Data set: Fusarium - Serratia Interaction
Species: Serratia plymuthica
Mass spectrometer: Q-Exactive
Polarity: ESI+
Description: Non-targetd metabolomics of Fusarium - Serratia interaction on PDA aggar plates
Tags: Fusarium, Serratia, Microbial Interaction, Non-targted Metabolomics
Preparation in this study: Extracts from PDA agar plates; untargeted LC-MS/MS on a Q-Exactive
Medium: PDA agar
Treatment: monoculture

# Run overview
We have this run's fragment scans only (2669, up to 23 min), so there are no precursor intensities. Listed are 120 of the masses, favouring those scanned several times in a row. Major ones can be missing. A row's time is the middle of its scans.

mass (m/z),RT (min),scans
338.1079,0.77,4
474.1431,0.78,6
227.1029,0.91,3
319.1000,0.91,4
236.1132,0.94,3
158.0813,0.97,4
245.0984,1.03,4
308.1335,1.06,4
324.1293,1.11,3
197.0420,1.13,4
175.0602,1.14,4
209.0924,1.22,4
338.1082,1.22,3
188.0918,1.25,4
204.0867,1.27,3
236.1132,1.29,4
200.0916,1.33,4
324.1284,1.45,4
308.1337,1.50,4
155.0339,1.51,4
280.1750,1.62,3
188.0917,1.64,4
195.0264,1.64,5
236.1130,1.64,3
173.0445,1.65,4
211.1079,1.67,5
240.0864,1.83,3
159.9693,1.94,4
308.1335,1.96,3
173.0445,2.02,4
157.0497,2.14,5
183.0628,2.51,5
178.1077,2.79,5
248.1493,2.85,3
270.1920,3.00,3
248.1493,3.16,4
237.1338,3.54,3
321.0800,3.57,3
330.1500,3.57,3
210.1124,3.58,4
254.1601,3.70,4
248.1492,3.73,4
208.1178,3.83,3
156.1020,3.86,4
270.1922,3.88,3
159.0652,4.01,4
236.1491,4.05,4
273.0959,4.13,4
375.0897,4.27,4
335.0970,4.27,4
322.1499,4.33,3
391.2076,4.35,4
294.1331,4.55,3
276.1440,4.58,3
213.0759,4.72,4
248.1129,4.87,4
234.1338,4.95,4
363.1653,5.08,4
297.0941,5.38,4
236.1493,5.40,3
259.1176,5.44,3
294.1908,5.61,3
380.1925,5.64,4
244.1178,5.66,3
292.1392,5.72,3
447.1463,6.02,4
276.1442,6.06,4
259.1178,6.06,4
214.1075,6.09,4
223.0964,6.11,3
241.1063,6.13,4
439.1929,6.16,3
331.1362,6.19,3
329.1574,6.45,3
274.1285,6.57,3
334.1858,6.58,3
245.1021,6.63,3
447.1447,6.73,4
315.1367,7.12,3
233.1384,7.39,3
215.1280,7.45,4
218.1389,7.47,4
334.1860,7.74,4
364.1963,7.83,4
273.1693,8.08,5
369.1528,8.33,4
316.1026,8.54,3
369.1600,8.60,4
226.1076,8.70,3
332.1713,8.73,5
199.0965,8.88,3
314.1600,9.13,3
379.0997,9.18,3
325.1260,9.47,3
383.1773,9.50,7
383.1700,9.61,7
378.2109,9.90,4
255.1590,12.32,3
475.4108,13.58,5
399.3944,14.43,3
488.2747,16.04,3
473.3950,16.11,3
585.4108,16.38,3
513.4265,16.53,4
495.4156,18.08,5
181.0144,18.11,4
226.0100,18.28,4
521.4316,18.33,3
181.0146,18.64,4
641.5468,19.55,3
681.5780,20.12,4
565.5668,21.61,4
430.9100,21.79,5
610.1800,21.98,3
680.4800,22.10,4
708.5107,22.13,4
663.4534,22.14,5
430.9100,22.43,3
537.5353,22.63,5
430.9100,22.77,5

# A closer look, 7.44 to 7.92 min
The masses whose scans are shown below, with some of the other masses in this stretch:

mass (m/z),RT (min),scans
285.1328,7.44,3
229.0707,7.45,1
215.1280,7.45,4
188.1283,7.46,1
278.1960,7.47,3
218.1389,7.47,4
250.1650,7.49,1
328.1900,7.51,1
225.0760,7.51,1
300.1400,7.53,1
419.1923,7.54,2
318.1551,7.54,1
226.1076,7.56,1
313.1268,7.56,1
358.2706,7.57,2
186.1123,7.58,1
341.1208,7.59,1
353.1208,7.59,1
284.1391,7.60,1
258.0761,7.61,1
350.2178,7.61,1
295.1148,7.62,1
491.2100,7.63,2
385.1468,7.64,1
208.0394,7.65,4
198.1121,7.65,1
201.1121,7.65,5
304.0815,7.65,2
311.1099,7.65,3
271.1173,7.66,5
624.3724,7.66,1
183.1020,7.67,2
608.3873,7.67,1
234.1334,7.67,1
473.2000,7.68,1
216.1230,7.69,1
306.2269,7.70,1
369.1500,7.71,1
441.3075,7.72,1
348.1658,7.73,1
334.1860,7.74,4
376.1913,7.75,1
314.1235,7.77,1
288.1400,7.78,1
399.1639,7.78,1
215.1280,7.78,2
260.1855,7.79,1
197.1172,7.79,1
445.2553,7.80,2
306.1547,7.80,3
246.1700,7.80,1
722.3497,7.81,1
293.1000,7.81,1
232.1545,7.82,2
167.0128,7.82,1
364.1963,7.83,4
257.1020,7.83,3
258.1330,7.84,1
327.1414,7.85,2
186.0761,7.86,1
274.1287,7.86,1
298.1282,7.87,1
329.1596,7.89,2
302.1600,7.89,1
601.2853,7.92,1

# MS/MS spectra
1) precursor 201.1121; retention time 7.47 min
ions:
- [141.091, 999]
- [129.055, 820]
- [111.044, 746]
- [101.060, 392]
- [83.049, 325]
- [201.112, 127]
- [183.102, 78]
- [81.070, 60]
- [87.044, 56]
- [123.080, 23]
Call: Composition C10H17O4+; not identified further. Estimated probability 0.99.
Fragment ions:
  m/z 201.112 C10H17O4+ (precursor)
  m/z 183.102 C10H15O3+ (loss of H2O)
  m/z 141.091 C8H13O2+ (loss of C2H4O2)
  m/z 129.055 C6H9O3+ (loss of C4H8O)
  m/z 111.044 C6H7O2+ (loss of C4H10O2)
  m/z 101.060 C5H9O2+
  m/z 87.044 C4H7O2+
  m/z 83.049 C5H7O+
  m/z 81.070 C6H9+

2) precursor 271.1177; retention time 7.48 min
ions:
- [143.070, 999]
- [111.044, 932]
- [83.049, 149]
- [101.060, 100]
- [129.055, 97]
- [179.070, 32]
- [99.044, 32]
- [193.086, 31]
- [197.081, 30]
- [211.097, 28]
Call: Ion formula probably C13H19O6+. Estimated probability 0.68.
Fragment ions:
  m/z 143.070 C7H11O3+
  m/z 129.055 C6H9O3+
  m/z 111.044 C6H7O2+
  m/z 101.060 C5H9O2+
  m/z 83.049 C5H7O+

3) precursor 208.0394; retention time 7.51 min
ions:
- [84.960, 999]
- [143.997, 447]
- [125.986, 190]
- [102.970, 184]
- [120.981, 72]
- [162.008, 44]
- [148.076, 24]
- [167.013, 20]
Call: Reads as calcium adduct ion (CaC7H10N3O2+). Estimated probability 0.80.

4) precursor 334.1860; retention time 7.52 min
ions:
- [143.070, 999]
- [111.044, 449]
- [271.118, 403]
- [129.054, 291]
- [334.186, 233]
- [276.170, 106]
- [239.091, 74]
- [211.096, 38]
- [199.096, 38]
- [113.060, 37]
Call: Ion C15H28NO7+, likely [M+NH4]+ of C15H24O7; structure open. Estimated probability 0.90.
Fragment ions:
  m/z 334.186 C15H28NO7+ (precursor)
  m/z 271.118 C13H19O6+
  m/z 239.091 C12H15O5+
  m/z 143.070 C7H11O3+
  m/z 129.054 C6H9O3+
  m/z 111.044 C6H7O2+

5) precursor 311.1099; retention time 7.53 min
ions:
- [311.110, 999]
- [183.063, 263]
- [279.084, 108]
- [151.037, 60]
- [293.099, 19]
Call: Ion C13H20NaO7+, likely [M+Na]+ of C13H20O7; structure open. Estimated probability 0.86.
Fragment ions:
  m/z 311.110 C13H20NaO7+ (precursor)
  m/z 293.099 C13H18NaO6+ (loss of H2O)
  m/z 279.084 C12H16NaO6+ (loss of CH4O)
  m/z 183.063 C7H12NaO4+
  m/z 151.037 C6H8NaO3+

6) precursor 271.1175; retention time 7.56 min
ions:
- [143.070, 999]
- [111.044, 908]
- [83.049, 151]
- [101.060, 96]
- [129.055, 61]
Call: Ion formula probably C13H19O6+. Estimated probability 0.68.
Fragment ions:
  m/z 143.070 C7H11O3+
  m/z 129.055 C6H9O3+
  m/z 111.044 C6H7O2+
  m/z 101.060 C5H9O2+
  m/z 83.049 C5H7O+

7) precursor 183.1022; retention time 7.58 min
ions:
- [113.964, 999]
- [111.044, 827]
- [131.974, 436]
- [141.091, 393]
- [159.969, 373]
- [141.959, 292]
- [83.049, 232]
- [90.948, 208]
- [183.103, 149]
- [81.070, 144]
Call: Composition C10H15O3+; not identified further. Some main peaks are unassigned, so the spectrum may be mixed.

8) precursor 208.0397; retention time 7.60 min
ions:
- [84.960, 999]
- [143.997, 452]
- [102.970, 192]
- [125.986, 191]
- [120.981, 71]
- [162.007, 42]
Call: Reads as calcium adduct ion (CaC7H10N3O2+). Estimated probability 0.80.

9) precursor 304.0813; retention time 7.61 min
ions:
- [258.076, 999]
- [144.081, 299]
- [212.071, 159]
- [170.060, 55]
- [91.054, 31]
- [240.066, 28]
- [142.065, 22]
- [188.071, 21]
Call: Ion C15H14NO6+, likely [M+H]+ of C15H13NO6; structure open. Estimated probability 0.98.
Fragment ions:
  m/z 258.076 C14H12NO4+ (loss of CH2O2)
  m/z 212.071 C13H10NO2+ (loss of C2H4O4)
  m/z 170.060 C11H8NO+
  m/z 144.081 C10H10N+

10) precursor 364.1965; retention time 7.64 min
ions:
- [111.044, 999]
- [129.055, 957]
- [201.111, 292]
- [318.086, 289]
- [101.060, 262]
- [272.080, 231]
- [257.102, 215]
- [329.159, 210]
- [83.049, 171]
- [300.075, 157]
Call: Ion C16H30NO8+, likely [M+NH4]+ of C16H26O8; structure open. Estimated probability 0.96.
Fragment ions:
  m/z 329.159 C16H25O7+ (loss of H2O + NH3)
  m/z 201.111 C10H17O4+
  m/z 129.055 C6H9O3+
  m/z 111.044 C6H7O2+
  m/z 101.060 C5H9O2+
  m/z 83.049 C5H7O+

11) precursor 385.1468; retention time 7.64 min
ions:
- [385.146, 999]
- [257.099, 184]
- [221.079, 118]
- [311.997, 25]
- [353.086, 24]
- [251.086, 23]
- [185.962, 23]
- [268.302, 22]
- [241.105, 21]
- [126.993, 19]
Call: Ion formula probably C16H26NaO9+. Estimated probability 0.74.
Fragment ions:
  m/z 385.146 C16H26NaO9+ (precursor)
  m/z 257.099 C10H18NaO6+
  m/z 241.105 C10H18NaO5+
  m/z 221.079 C10H14NaO4+

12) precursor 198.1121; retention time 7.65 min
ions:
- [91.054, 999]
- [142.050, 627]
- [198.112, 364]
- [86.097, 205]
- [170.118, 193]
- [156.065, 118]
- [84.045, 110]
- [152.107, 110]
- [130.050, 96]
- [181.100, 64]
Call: Composition C10H16NO3+; not identified further. Estimated probability 0.94.
Fragment ions:
  m/z 198.112 C10H16NO3+ (precursor)
  m/z 170.118 C9H16NO2+ (loss of CO)
  m/z 156.065 C7H10NO3+ (loss of C3H6)
  m/z 152.107 C9H14NO+ (loss of CH2O2)
  m/z 142.050 C6H8NO3+ (loss of C4H8)
  m/z 130.050 C5H8NO3+ (loss of C5H8)
  m/z 91.054 C7H7+
  m/z 86.097 C5H12N+
  m/z 84.045 C4H6NO+

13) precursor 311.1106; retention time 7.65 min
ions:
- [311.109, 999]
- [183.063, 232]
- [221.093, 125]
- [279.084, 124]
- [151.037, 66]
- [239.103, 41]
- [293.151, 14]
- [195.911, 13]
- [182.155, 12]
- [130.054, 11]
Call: Ion formula probably C13H20NaO7+. May be an in-source fragment. Estimated probability 0.79.
Fragment ions:
  m/z 311.109 C13H20NaO7+ (precursor)
  m/z 279.084 C12H16NaO6+ (loss of CH4O)
  m/z 183.063 C7H12NaO4+
  m/z 151.037 C6H8NaO3+

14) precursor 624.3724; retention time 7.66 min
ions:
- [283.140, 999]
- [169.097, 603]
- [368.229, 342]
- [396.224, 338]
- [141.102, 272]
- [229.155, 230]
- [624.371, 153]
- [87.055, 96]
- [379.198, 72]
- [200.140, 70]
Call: Ion formula probably C32H51N5NaO6+. Estimated probability 0.51.
Fragment ions:
  m/z 624.371 C32H51N5NaO6+ (precursor)
  m/z 283.140 C12H19N4O4+
  m/z 229.155 C11H21N2O3+
  m/z 200.140 C9H18N3O2+
  m/z 169.097 C8H13N2O2+
  m/z 141.102 C7H13N2O+
  m/z 87.055 C3H7N2O+

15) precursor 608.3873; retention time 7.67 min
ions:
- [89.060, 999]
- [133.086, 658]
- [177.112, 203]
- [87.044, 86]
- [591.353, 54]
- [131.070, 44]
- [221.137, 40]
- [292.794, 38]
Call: Level 3: C26H54O14 | [M+NH4]+ | HO-PEG13-OH or isomer | OCCOCCOCCOCCOCCOCCOCCOCCOCCOCCOCCOCCOCCO.
Fragment ions:
  m/z 177.112 C8H17O4+
  m/z 133.086 C6H13O3+
  m/z 89.060 C4H9O2+
  m/z 87.044 C4H7O2+

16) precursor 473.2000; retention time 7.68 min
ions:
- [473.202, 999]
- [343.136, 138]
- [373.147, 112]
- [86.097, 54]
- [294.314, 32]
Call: Ion formula probably C24H27F2N4O4+. Estimated probability 0.52.
Fragment ions:
  m/z 473.202 C24H27F2N4O4+ (precursor)
  m/z 86.097 C5H12N+
Structure candidates for C24H26F2N4O4 [M+H]+, most likely first:
  Cc1cc(-c2cc(OC(F)F)cc(C3=CCOCC3)n2)c2cc(NC(=O)OC(C)(C)C)ncn12, p=0.37
  none of these, p=0.63

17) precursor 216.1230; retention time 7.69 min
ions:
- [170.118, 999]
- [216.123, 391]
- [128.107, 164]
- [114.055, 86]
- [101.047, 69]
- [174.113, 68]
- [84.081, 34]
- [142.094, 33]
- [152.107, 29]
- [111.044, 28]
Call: Ion C10H18NO4+, likely [M+H]+ of C10H17NO4; structure open. Estimated probability 0.97. Likely class: Carboxylic acids and derivatives.
Fragment ions:
  m/z 216.123 C10H18NO4+ (precursor)
  m/z 174.113 C8H16NO3+ (loss of C2H2O)
  m/z 170.118 C9H16NO2+ (loss of CH2O2)
  m/z 128.107 C7H14NO+ (loss of C3H4O3)
  m/z 114.055 C5H8NO2+

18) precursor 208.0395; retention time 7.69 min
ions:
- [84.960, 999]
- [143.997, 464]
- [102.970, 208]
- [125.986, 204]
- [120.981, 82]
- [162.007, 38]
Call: Reads as calcium adduct ion (CaC7H10N3O2+). Estimated probability 0.80.

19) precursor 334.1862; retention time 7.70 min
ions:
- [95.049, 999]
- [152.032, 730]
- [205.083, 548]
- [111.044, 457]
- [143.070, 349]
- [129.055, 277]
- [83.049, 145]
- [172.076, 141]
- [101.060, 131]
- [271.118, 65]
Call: Ion C15H28NO7+, likely [M+NH4]+ of C15H24O7; structure open. A better scan would help confirm this. Estimated probability 0.81.
Fragment ions:
  m/z 271.118 C13H19O6+
  m/z 172.076 C11H10NO+
  m/z 143.070 C7H11O3+
  m/z 129.055 C6H9O3+
  m/z 111.044 C6H7O2+
  m/z 101.060 C5H9O2+
  m/z 95.049 C6H7O+
  m/z 83.049 C5H7O+

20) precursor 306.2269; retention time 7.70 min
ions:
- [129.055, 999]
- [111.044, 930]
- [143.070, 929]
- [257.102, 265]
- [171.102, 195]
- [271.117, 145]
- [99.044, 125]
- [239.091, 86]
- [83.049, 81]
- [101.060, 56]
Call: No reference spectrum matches. Candidate ion formulas, none certain: C15H32NO5+ 0.48. Low-mass fragments fit 101.060 C5H9O2+, 99.044 C5H7O2+, 83.049 C5H7O+.

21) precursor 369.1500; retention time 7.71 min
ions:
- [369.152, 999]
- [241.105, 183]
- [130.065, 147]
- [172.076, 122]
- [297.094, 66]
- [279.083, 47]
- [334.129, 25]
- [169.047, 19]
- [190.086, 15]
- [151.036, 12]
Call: Ion formula probably C16H26NaO8+. Another ion of the same compound would help confirm this. Estimated probability 0.60.
Fragment ions:
  m/z 369.152 C16H26NaO8+ (precursor)
  m/z 297.094 C12H18NaO7+ (loss of C4H8O)
  m/z 279.083 C12H16NaO6+ (loss of C4H10O2)
  m/z 241.105 C10H18NaO5+
  m/z 169.047 C6H10NaO4+
  m/z 151.036 C6H8NaO3+

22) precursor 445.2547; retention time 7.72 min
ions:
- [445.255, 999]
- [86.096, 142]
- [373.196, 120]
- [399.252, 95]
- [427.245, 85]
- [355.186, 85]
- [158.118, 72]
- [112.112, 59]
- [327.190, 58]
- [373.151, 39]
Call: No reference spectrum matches. No formula scored well. Neutral losses: H2O to 427.245. Low-mass fragments fit 158.118 C8H16NO2+, 112.112 C7H14N+, 86.096 C5H12N+.

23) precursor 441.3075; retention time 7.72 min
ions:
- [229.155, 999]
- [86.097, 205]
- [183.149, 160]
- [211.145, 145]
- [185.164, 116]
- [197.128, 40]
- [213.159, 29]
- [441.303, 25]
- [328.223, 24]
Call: Ion C22H41N4O5+, likely [M+H]+ of C22H40N4O5; structure open. Estimated probability 0.99.
Fragment ions:
  m/z 441.303 C22H41N4O5+ (precursor)
  m/z 229.155 C11H21N2O3+
  m/z 211.145 C11H19N2O2+
  m/z 185.164 C10H21N2O+
  m/z 183.149 C10H19N2O+
  m/z 86.097 C5H12N+

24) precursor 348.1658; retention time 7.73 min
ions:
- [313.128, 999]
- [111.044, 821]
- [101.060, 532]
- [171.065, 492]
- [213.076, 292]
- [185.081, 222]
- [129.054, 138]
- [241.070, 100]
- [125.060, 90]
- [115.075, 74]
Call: Ion C15H26NO8+, likely [M+NH4]+ of C15H22O8; structure open. Estimated probability 0.84.
Fragment ions:
  m/z 313.128 C15H21O7+ (loss of H2O + NH3)
  m/z 213.076 C10H13O5+
  m/z 185.081 C9H13O4+
  m/z 171.065 C8H11O4+
  m/z 129.054 C6H9O3+
  m/z 125.060 C7H9O2+
  m/z 115.075 C6H11O2+
  m/z 111.044 C6H7O2+
  m/z 101.060 C5H9O2+

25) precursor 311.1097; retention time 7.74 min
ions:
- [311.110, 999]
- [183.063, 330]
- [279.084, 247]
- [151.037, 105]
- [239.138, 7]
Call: Ion C13H20NaO7+, likely [M+Na]+ of C13H20O7; structure open. Estimated probability 0.86.
Fragment ions:
  m/z 311.110 C13H20NaO7+ (precursor)
  m/z 279.084 C12H16NaO6+ (loss of CH4O)
  m/z 183.063 C7H12NaO4+
  m/z 151.037 C6H8NaO3+

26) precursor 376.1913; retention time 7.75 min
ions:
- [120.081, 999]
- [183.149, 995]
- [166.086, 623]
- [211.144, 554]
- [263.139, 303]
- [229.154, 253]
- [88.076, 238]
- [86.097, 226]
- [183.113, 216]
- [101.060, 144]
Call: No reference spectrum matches. No formula scored well. Low-mass fragments fit 120.081 C8H10N+, 101.060 C5H9O2+, 88.076 C4H10NO+, 86.097 C5H12N+.

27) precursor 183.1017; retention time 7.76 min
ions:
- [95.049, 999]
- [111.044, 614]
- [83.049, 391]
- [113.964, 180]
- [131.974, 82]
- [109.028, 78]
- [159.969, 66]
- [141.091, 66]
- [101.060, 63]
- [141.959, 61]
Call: Composition C10H15O3+; not identified further. Estimated probability 1.00.
Fragment ions:
  m/z 141.091 C8H13O2+ (loss of C2H2O)
  m/z 111.044 C6H7O2+ (loss of C4H8O)
  m/z 109.028 C6H5O2+ (loss of C4H10O)
  m/z 101.060 C5H9O2+ (loss of C5H6O)
  m/z 95.049 C6H7O+ (loss of C4H8O2)
  m/z 83.049 C5H7O+

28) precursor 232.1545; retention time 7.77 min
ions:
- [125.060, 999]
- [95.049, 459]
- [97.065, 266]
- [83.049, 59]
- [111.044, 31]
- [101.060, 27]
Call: Composition C11H22NO4+; not identified further. Estimated probability 1.00.
Fragment ions:
  m/z 125.060 C7H9O2+
  m/z 97.065 C6H9O+
  m/z 95.049 C6H7O+
  m/z 83.049 C5H7O+

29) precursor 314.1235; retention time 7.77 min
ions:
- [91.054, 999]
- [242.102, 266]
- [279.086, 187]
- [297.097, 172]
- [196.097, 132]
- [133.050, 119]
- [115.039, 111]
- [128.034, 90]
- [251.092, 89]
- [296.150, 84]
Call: Composition C14H20NO7+; not identified further. Estimated probability 0.98.
Fragment ions:
  m/z 297.097 C14H17O7+ (loss of NH3)
  m/z 279.086 C14H15O6+ (loss of H2O + NH3)
  m/z 251.092 C13H15O5+ (loss of CH5NO2)
  m/z 242.102 C11H16NO5+ (loss of C3H4O2)
  m/z 196.097 C10H14NO3+
  m/z 133.050 C5H9O4+
  m/z 115.039 C5H7O3+
  m/z 91.054 C7H7+

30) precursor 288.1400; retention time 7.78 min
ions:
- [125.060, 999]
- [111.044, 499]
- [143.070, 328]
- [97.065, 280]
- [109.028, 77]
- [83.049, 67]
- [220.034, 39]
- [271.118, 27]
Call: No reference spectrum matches. No formula scored well. Low-mass fragments fit 97.065 C6H9O+, 83.049 C5H7O+.

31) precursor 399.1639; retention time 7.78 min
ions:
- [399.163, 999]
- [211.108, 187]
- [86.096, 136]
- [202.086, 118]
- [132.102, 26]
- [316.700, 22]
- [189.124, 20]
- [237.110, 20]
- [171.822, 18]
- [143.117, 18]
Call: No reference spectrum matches. No formula scored well. Neutral losses: C6H10O5 to 237.110. Low-mass fragments fit 132.102 C6H14NO2+, 86.096 C5H12N+.

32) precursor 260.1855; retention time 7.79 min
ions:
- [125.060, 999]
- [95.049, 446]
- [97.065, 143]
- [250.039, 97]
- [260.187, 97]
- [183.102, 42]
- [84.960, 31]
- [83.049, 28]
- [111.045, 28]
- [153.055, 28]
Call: Ion C13H26NO4+, likely [M+NH4]+ of C13H22O4; structure open. Estimated probability 0.73.
Fragment ions:
  m/z 260.187 C13H26NO4+ (precursor)
  m/z 183.102 C10H15O3+
  m/z 125.060 C7H9O2+
  m/z 97.065 C6H9O+
  m/z 95.049 C6H7O+

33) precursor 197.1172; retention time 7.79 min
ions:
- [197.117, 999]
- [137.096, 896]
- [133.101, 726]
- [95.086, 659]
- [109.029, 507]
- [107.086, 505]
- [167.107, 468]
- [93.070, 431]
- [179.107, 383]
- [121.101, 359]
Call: Ion C11H17O3+, likely [M+H]+ of C11H16O3; structure open. Estimated probability 0.73.
Fragment ions:
  m/z 197.117 C11H17O3+ (precursor)
  m/z 179.107 C11H15O2+ (loss of H2O)
  m/z 167.107 C10H15O2+ (loss of CH2O)
  m/z 137.096 C9H13O+ (loss of C2H4O2)
  m/z 133.101 C10H13+ (loss of CH2O2 + H2O)
  m/z 121.101 C9H13+ (loss of C2H4O3)
  m/z 109.029 C6H5O2+ (loss of C5H12O)
  m/z 107.086 C8H11+ (loss of C3H6O3)
  m/z 95.086 C7H11+
  m/z 93.070 C7H9+
Structure candidates for C11H16O3 [M+H]+, most likely first:
  Loliolide, CC1(C)CC(O)CC2(C)OC(=O)C=C12, p=0.28
  none of these, p=0.72

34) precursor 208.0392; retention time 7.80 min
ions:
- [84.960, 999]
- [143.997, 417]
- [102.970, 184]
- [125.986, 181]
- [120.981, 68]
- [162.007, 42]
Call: Reads as calcium adduct ion (CaC7H10N3O2+). Estimated probability 0.80.

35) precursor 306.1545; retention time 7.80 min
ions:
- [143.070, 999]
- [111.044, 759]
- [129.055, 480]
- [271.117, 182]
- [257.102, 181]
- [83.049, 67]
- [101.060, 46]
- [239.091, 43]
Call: Composition C13H24NO7+; not identified further. Estimated probability 1.00.
Fragment ions:
  m/z 271.117 C13H19O6+ (loss of H2O + NH3)
  m/z 257.102 C12H17O6+
  m/z 239.091 C12H15O5+
  m/z 143.070 C7H11O3+
  m/z 129.055 C6H9O3+
  m/z 111.044 C6H7O2+
  m/z 101.060 C5H9O2+
  m/z 83.049 C5H7O+

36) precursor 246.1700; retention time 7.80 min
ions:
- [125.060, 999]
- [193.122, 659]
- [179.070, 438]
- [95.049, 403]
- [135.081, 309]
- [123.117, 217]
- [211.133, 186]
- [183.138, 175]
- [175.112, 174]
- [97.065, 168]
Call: Ion C12H24NO4+, likely [M+NH4]+ of C12H20O4; structure open. Estimated probability 0.99. Likely class: Fatty Acyls.
Fragment ions:
  m/z 211.133 C12H19O3+ (loss of H2O + NH3)
  m/z 193.122 C12H17O2+ (loss of 2 H2O + NH3)
  m/z 183.138 C11H19O2+ (loss of CH5NO2)
  m/z 175.112 C12H15O+
  m/z 135.081 C9H11O+
  m/z 125.060 C7H9O2+
  m/z 123.117 C9H15+
  m/z 97.065 C6H9O+
  m/z 95.049 C6H7O+

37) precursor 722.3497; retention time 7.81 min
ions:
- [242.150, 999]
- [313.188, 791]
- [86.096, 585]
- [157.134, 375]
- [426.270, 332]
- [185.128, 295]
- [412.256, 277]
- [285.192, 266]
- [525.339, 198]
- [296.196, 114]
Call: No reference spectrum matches. No formula scored well. Low-mass fragments fit 157.134 C8H17N2O+, 86.096 C5H12N+.

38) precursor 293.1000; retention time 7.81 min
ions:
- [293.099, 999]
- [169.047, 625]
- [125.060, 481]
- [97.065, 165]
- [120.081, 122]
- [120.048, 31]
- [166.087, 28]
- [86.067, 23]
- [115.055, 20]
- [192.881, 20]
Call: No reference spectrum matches. No formula scored well. Low-mass fragments fit 125.060 C7H9O2+, 120.081 C8H10N+, 97.065 C6H9O+.

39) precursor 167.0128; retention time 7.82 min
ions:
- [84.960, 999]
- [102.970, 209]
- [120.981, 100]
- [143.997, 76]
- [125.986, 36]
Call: Reads as inorganic or metal-containing ion. Estimated probability 0.80.

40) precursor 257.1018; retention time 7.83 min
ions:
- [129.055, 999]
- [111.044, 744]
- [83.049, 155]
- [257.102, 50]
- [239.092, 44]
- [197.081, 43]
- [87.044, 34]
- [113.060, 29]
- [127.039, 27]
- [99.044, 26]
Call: Composition C12H17O6+; not identified further. Estimated probability 0.99.
Fragment ions:
  m/z 257.102 C12H17O6+ (precursor)
  m/z 239.092 C12H15O5+ (loss of H2O)
  m/z 197.081 C10H13O4+ (loss of C2H4O2)
  m/z 129.055 C6H9O3+
  m/z 111.044 C6H7O2+
  m/z 83.049 C5H7O+

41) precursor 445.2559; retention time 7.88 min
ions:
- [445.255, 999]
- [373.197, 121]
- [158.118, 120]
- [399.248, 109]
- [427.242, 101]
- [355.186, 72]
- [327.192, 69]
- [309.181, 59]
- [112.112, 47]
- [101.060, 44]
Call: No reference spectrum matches. Candidate ion formulas, none certain: C21H37N2O8+ 0.74. The first would be C21H36N2O8 as [M+H]+. Under C21H37N2O8+: fragments: 427.242 C21H35N2O7+, 399.248 C20H35N2O6+, 373.197 C17H29N2O7+, 355.186 C17H27N2O6+, 327.192 C16H27N2O5+, 309.181 C16H25N2O4+, 158.118 C8H16NO2+, 112.112 C7H14N+, 101.060 C5H9O2+.

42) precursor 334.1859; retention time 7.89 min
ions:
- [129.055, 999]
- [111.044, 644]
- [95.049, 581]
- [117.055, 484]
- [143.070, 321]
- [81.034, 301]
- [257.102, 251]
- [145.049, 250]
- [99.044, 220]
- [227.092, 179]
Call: Ion C15H28NO7+, likely [M+NH4]+ of C15H24O7; structure open. Estimated probability 0.85.
Fragment ions:
  m/z 257.102 C12H17O6+
  m/z 145.049 C6H9O4+
  m/z 143.070 C7H11O3+
  m/z 129.055 C6H9O3+
  m/z 117.055 C5H9O3+
  m/z 111.044 C6H7O2+
  m/z 99.044 C5H7O2+
  m/z 95.049 C6H7O+
  m/z 81.034 C5H5O+

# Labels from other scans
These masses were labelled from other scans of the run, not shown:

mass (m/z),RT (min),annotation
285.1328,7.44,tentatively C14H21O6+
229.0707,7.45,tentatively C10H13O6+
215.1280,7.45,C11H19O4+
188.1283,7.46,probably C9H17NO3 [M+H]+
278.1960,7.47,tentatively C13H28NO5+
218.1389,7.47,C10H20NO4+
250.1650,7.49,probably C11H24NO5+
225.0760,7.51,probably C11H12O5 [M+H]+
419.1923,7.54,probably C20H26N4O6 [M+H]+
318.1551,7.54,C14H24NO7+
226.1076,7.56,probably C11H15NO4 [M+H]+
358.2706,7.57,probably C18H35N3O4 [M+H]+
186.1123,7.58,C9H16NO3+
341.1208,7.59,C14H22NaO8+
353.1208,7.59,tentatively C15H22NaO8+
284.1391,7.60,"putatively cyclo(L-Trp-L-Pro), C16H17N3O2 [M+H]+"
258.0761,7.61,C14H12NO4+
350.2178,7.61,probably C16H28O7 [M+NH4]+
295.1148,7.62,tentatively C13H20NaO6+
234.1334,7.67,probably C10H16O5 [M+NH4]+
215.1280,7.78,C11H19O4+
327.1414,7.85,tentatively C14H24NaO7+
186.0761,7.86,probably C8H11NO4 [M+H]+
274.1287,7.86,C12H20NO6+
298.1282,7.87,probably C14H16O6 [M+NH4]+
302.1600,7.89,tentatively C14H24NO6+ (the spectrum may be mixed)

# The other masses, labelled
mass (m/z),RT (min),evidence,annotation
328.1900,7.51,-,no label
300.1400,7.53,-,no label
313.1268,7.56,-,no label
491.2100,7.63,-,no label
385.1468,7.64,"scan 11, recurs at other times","tentatively C16H26NaO9+ (perhaps background, or a peak's tail)"
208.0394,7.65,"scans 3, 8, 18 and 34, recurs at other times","probably a calcium adduct ion (perhaps background, or a peak's tail)"
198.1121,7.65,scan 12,C10H16NO3+
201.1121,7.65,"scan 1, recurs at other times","C10H17O4+ (perhaps background, or a peak's tail)"
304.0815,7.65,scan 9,probably C15H13NO6 [M+H]+
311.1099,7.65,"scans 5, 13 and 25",probably C13H20O7 [M+Na]+
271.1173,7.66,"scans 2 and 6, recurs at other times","tentatively C13H19O6+ (perhaps background, or a peak's tail)"
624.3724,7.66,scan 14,tentatively C32H51N5NaO6+
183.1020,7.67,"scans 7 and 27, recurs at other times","probably C10H15O3+ (the spectrum may be mixed) (perhaps background, or a peak's tail)"
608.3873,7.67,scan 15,"tentatively HO-PEG13-OH or an isomer, C26H54O14 [M+NH4]+, usually a lab contaminant"
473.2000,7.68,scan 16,tentatively C24H27F2N4O4+
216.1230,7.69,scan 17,probably C10H17NO4 [M+H]+
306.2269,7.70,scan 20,no label
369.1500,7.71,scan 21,tentatively C16H26NaO8+
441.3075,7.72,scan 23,probably C22H40N4O5 [M+H]+
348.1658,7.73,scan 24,probably C15H22O8 [M+NH4]+
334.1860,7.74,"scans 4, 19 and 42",probably C15H24O7 [M+NH4]+
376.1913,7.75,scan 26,no label
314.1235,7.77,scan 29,C14H20NO7+
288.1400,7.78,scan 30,no label
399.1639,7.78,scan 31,no label
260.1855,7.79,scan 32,probably C13H22O4 [M+NH4]+
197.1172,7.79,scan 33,probably C11H16O3 [M+H]+
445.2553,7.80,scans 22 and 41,no label
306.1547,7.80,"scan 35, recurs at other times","C13H24NO7+ (perhaps background, or a peak's tail)"
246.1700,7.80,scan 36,probably C12H20O4 [M+NH4]+
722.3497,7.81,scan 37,no label
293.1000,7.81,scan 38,no label
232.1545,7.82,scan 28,C11H22NO4+
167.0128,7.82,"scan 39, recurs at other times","probably an inorganic or metal-containing ion (perhaps background, or a peak's tail)"
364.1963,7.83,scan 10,probably C16H26O8 [M+NH4]+
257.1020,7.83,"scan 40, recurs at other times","C12H17O6+ (perhaps background, or a peak's tail)"
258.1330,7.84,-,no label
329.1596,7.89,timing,probably [M+H-H2O]+ of the molecule that gives 364.1963 (C16H26O8)
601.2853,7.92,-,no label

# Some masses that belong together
- At 7.83 min, 2 masses probably come from one molecule, C16H26O8: 364.1963 [M+NH4]+ and 329.1596 [M+H-H2O]+.